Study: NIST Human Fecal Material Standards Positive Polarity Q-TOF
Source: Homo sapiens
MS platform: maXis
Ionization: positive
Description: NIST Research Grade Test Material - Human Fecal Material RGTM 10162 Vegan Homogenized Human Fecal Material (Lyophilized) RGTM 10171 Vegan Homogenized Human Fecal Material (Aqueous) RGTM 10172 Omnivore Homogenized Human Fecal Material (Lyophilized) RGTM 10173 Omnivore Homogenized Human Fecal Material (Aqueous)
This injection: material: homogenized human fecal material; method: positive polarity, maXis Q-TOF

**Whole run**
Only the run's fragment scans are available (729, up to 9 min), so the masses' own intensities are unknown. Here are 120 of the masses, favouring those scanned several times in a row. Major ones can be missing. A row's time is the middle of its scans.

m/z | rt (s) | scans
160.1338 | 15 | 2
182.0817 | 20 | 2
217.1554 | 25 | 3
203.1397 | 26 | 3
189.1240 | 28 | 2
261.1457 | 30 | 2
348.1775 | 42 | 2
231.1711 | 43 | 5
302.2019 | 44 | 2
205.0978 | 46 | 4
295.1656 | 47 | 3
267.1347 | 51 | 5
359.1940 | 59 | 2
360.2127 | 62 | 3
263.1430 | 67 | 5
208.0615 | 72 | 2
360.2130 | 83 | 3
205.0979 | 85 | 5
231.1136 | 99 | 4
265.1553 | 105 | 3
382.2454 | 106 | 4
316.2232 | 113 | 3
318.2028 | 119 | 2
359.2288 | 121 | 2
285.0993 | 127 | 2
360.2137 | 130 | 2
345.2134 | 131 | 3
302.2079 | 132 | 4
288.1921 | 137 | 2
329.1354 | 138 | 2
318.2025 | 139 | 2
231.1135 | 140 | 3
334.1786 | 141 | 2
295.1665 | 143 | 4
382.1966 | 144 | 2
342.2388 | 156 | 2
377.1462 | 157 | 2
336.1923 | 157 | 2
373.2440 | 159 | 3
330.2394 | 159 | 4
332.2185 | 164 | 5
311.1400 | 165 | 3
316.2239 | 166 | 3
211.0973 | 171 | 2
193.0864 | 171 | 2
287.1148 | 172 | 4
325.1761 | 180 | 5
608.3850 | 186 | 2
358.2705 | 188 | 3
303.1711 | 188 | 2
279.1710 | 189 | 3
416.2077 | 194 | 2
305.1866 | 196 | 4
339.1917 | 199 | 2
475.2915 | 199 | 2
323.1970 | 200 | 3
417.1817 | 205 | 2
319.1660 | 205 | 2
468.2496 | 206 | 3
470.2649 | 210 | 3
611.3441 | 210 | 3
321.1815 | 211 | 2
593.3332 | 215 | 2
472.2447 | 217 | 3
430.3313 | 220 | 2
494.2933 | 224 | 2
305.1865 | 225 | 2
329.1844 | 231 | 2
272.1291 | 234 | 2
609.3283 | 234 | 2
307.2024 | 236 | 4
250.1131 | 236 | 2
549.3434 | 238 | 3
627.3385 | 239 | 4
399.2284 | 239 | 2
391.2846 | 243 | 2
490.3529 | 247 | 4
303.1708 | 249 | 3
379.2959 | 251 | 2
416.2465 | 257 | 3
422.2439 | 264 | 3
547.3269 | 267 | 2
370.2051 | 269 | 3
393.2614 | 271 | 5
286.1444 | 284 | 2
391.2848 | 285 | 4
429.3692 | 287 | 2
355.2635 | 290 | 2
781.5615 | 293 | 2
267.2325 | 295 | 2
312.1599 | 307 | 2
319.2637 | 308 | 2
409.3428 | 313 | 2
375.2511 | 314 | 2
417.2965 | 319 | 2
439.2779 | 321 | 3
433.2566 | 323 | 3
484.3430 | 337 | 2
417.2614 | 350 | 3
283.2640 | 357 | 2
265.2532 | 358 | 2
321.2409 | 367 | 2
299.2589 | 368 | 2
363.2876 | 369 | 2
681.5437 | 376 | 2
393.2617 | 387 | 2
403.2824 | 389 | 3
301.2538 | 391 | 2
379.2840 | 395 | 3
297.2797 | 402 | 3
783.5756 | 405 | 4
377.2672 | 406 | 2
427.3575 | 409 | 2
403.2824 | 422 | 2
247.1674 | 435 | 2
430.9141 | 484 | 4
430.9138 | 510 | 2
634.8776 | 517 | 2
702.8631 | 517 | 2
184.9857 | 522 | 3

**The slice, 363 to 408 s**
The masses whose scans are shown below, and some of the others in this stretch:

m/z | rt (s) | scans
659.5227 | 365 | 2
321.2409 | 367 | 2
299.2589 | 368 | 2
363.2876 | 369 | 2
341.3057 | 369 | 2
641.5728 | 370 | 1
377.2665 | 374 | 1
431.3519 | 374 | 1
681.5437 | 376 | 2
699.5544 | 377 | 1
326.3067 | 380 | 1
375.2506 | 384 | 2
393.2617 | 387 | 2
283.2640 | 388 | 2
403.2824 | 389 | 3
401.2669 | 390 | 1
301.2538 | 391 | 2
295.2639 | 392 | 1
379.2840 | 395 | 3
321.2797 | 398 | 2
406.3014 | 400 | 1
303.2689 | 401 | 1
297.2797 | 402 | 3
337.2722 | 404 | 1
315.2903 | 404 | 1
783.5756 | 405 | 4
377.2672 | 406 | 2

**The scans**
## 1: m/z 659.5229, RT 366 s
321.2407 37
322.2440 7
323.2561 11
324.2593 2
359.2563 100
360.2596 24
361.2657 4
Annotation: Candidate ion formulas, none certain: C36H71N2O8+, score 0.09.

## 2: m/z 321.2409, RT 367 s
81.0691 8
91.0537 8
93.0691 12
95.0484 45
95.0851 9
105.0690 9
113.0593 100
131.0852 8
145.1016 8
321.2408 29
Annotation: [M+Na]+ of C18H34O3; best candidate, uncertain: 10-Oxooctadecanoic acid, CCCCCCCCC(=O)CCCCCCCCC(=O)O. (p = 0.59). Class: Fatty Acyls. This ion alone may not settle the call.
Peaks:
m/z 81.0691 C6H9+
m/z 91.0537 C7H7+
m/z 93.0691 C7H9+
m/z 95.0484 C6H7O+
m/z 95.0851 C7H11+
m/z 105.0690 C8H9+
m/z 113.0593 C6H9O2+
m/z 131.0852 C10H11+
m/z 145.1016 C11H13+
m/z 321.2408 C18H34NaO3+ precursor

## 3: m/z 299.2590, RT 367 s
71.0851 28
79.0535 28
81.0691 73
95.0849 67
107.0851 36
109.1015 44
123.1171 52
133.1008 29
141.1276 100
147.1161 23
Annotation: Elutes with scan 2, and together they fit one molecule, C18H34O3, as [M+Na]+ there and [M+H]+ here. So this ion is probably C18H35O3+.
Peaks:
m/z 71.0851 C5H11+
m/z 79.0535 C6H7+
m/z 81.0691 C6H9+
m/z 95.0849 C7H11+
m/z 107.0851 C8H11+
m/z 109.1015 C8H13+ loss of C10H22O3
m/z 123.1171 C9H15+ loss of C9H20O3
m/z 133.1008 C10H13+
m/z 141.1276 C9H17O+ loss of C9H18O2
m/z 147.1161 C11H15+

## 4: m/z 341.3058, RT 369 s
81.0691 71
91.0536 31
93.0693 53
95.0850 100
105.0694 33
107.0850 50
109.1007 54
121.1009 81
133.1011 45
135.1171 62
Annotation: Ion C21H41O3+, likely [M+H]+ of C21H40O3; structure open. (p = 0.92).
Peaks:
m/z 81.0691 C6H9+
m/z 91.0536 C7H7+
m/z 93.0693 C7H9+
m/z 95.0850 C7H11+
m/z 105.0694 C8H9+
m/z 107.0850 C8H11+
m/z 109.1007 C8H13+
m/z 121.1009 C9H13+
m/z 133.1011 C10H13+
m/z 135.1171 C10H15+

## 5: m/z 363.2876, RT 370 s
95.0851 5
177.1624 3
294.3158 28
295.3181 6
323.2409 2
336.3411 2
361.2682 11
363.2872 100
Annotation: Appears at about the same time as scan 4, and the two masses fit one molecule, C21H40O3, as [M+H]+ there and [M+Na]+ here. So this ion is probably C21H40NaO3+.

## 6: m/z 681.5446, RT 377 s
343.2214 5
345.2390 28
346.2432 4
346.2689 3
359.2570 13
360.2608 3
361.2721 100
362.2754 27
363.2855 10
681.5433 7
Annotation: The ion is C42H74NaO5+. This ion alone may not settle the call. (p = 0.94).
Peaks:
m/z 345.2390 C20H34NaO3+
m/z 363.2855 C21H40NaO3+
m/z 681.5433 C42H74NaO5+ precursor

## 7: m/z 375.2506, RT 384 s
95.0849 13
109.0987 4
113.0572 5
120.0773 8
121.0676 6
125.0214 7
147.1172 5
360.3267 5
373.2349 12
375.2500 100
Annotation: Ion formula probably C21H36NaO4+. (p = 0.66).
Chance of each structure for C21H36O4 [M+Na]+:
6-oxo-6-[(3Z,6Z)-pentadeca-3,6-dienoxy]hexanoic acid, CCCCCCCCC=CCC=CCCOC(=O)CCCCC(=O)O 0.15
5-(7-carboxyheptyl)-2-hexylcyclohex-3-ene-1-carboxylic acid, CCCCCCC1C=CC(CCCCCCCC(=O)O)CC1C(=O)O 0.06
not listed 0.79
Peaks:
m/z 95.0849 C7H11+
m/z 113.0572 C4H10NaO2+
m/z 125.0214 C4H6NaO3+
m/z 147.1172 C11H15+
m/z 375.2500 C21H36NaO4+ precursor

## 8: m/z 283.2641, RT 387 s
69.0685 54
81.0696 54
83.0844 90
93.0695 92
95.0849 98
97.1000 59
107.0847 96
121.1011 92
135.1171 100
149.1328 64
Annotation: Ion C18H35O2+, likely [M+H]+ of C18H34O2; structure open. (p = 0.86). Class: Fatty Acyls.
Peaks:
m/z 81.0696 C6H9+
m/z 83.0844 C6H11+
m/z 93.0695 C7H9+
m/z 95.0849 C7H11+ loss of C11H24O2
m/z 107.0847 C8H11+
m/z 121.1011 C9H13+
m/z 135.1171 C10H15+
m/z 149.1328 C11H17+

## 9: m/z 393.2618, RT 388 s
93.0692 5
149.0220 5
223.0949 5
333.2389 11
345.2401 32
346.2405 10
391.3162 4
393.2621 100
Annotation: Ion formula probably C21H38NaO5+. This scan alone may not settle the call. (p = 0.69).
Chance of each structure for C21H38O5 [M+Na]+:
1,4r-diacetoxy-2r-hydroxy-n-heptadeca-16-ene, C=CCCCCCCCCCCCC(CC(O)COC(C)=O)OC(C)=O 0.07
1,2r-diacetoxy-4r-hydroxy-n-heptadeca-16-ene, C=CCCCCCCCCCCCC(O)CC(COC(C)=O)OC(C)=O 0.03
not listed 0.90
Peaks:
m/z 93.0692 C7H9+
m/z 223.0949 C10H16NaO4+ loss of C11H22O
m/z 333.2389 C19H34NaO3+ loss of C2H4O2
m/z 345.2401 C20H34NaO3+ loss of CH4O2
m/z 393.2621 C21H38NaO5+ precursor

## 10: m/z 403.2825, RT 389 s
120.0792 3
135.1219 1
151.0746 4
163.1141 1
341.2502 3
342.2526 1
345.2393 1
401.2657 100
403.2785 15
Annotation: Ion formula probably C23H40NaO4+. This scan alone may not settle the call.

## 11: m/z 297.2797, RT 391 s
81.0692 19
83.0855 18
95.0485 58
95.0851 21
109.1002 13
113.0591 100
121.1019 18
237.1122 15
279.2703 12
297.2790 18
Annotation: Ion C19H37O2+, likely [M+H]+ of C19H36O2; structure open. (p = 0.82).
Peaks:
m/z 81.0692 C6H9+
m/z 83.0855 C6H11+
m/z 95.0485 C6H7O+
m/z 95.0851 C7H11+
m/z 109.1002 C8H13+ loss of C11H24O2
m/z 113.0591 C6H9O2+ loss of C13H28
m/z 121.1019 C9H13+
m/z 297.2790 C19H37O2+ precursor

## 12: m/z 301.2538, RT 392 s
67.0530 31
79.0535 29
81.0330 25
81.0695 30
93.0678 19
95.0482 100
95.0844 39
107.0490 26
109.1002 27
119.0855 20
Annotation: The ion is C21H33O+. (p = 0.99).
Chance of each structure:
2-[(1E,8Z,11Z)-heptadeca-1,8,11-trienyl]furan, CCCCCC=CCC=CCCCCCC=Cc1ccco1 as [M+H]+ 0.44
1,4-Epoxy-16-hydroxyheneicos-1,3,12,14-tetraene, CCCCCC(O)C=CC=CCCCCCCCc1ccco1 as [M+H-H2O]+ 0.09
not listed 0.47
Peaks:
m/z 79.0535 C6H7+
m/z 81.0330 C5H5O+
m/z 81.0695 C6H9+
m/z 95.0482 C6H7O+
m/z 95.0844 C7H11+
m/z 107.0490 C7H7O+ loss of C14H26
m/z 109.1002 C8H13+ loss of C13H20O
m/z 119.0855 C9H11+ loss of C12H22O

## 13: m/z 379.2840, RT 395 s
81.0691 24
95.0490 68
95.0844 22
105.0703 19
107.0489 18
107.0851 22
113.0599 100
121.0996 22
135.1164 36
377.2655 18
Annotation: Ion formula probably C23H39O4+. (p = 0.71).
Chance of each structure for C23H38O4 [M+H]+:
Persenone A, CCCCCC=CCC=CCCCCCC=CC(=O)CC(O)COC(C)=O 0.49
not listed 0.51
Peaks:
m/z 81.0691 C6H9+
m/z 95.0490 C6H7O+
m/z 105.0703 C8H9+
m/z 107.0489 C7H7O+
m/z 107.0851 C8H11+
m/z 113.0599 C6H9O2+
m/z 135.1164 C10H15+

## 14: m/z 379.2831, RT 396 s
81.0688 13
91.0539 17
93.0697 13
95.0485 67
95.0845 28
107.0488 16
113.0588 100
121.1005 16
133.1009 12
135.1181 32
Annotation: Ion formula probably C23H39O4+. (p = 0.71).
Chance of each structure for C23H38O4 [M+H]+:
Persenone A, CCCCCC=CCC=CCCCCCC=CC(=O)CC(O)COC(C)=O 0.49
not listed 0.51
Peaks:
m/z 81.0688 C6H9+
m/z 91.0539 C7H7+
m/z 93.0697 C7H9+
m/z 95.0485 C6H7O+
m/z 95.0845 C7H11+
m/z 107.0488 C7H7O+
m/z 113.0588 C6H9O2+
m/z 121.1005 C9H13+
m/z 133.1009 C10H13+

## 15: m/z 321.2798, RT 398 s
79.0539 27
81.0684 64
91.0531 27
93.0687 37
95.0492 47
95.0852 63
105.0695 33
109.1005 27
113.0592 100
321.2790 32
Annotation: Ion C21H37O2+, likely [M+H]+ of C21H36O2; structure open. (p = 0.72).
Peaks:
m/z 79.0539 C6H7+
m/z 91.0531 C7H7+
m/z 95.0492 C6H7O+
m/z 95.0852 C7H11+
m/z 105.0695 C8H9+
m/z 109.1005 C8H13+
m/z 113.0592 C6H9O2+
m/z 321.2790 C21H37O2+ precursor

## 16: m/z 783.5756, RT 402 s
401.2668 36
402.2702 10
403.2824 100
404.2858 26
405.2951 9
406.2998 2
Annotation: Ion formula probably C46H80NaO8+. (p = 0.60).
Peaks:
m/z 405.2951 C23H42NaO4+

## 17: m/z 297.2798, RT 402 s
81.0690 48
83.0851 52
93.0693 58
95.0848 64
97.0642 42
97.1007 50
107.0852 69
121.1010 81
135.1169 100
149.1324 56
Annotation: Ion C19H37O2+, likely [M+H]+ of C19H36O2; structure open. (p = 0.83). Class: Fatty Acyls.
Peaks:
m/z 81.0690 C6H9+
m/z 83.0851 C6H11+
m/z 93.0693 C7H9+
m/z 95.0848 C7H11+
m/z 97.0642 C6H9O+
m/z 97.1007 C7H13+
m/z 107.0852 C8H11+
m/z 121.1010 C9H13+
m/z 135.1169 C10H15+
m/z 149.1324 C11H17+

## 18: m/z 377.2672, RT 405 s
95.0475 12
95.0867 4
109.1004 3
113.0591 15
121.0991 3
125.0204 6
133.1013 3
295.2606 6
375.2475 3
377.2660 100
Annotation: Ion C21H38NaO4+, likely [M+Na]+ of C21H38O4; structure open. This scan alone may not settle the call. (p = 0.72).
Chance of each structure for C21H38O4 [M+Na]+:
Persenone B, CCCCCCCCCCCCCC=CC(=O)CC(O)COC(C)=O 0.39
not listed 0.61
Peaks:
m/z 95.0475 C4H8NaO+
m/z 109.1004 C8H13+
m/z 113.0591 C6H9O2+
m/z 125.0204 C4H6NaO3+
m/z 133.1013 C10H13+
m/z 295.2606 C17H36NaO2+ loss of C4H2O2
m/z 377.2660 C21H38NaO4+ precursor

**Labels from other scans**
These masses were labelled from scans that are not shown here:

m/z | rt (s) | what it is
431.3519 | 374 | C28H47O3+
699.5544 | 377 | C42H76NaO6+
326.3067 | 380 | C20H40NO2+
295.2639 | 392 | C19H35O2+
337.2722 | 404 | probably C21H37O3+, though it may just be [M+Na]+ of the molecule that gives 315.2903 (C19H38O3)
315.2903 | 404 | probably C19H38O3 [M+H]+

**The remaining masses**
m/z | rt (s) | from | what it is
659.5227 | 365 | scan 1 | unlabelled
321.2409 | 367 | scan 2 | tentatively 10-Oxooctadecanoic acid, C18H34O3 [M+Na]+
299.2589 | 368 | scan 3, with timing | probably [M+H]+ of the molecule that gives 321.2409 (tentatively 10-Oxooctadecanoic acid)
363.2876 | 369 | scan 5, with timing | probably [M+Na]+ of the molecule that gives 341.3057 (C21H40O3)
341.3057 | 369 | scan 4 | probably C21H40O3 [M+H]+
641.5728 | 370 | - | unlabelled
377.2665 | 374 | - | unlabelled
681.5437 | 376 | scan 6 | probably C42H74NaO5+
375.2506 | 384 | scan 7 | tentatively C21H36NaO4+
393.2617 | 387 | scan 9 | tentatively C21H38NaO5+
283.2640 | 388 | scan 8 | probably C18H34O2 [M+H]+
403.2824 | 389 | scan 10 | tentatively C23H40NaO4+
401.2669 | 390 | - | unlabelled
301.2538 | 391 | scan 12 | C21H33O+
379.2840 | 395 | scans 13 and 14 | tentatively C23H39O4+
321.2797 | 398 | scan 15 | probably C21H36O2 [M+H]+
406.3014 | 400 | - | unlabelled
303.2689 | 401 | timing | probably [M+H-H2O]+ of the molecule that gives 321.2797 (C21H36O2)
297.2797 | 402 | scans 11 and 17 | probably C19H36O2 [M+H]+
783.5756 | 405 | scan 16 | tentatively C46H80NaO8+
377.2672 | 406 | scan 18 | probably C21H38O4 [M+Na]+

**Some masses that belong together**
- At 367 s, 2 masses probably come from one molecule, tentatively 10-Oxooctadecanoic acid (C18H34O3): 321.2409 [M+Na]+ and 299.2589 [M+H]+.
- At 369 s, 2 masses probably come from one molecule, C21H40O3: 341.3057 [M+H]+ and 363.2876 [M+Na]+.
- At 398 s, 2 masses probably come from one molecule, C21H36O2: 321.2797 [M+H]+ and 303.2689 [M+H-H2O]+.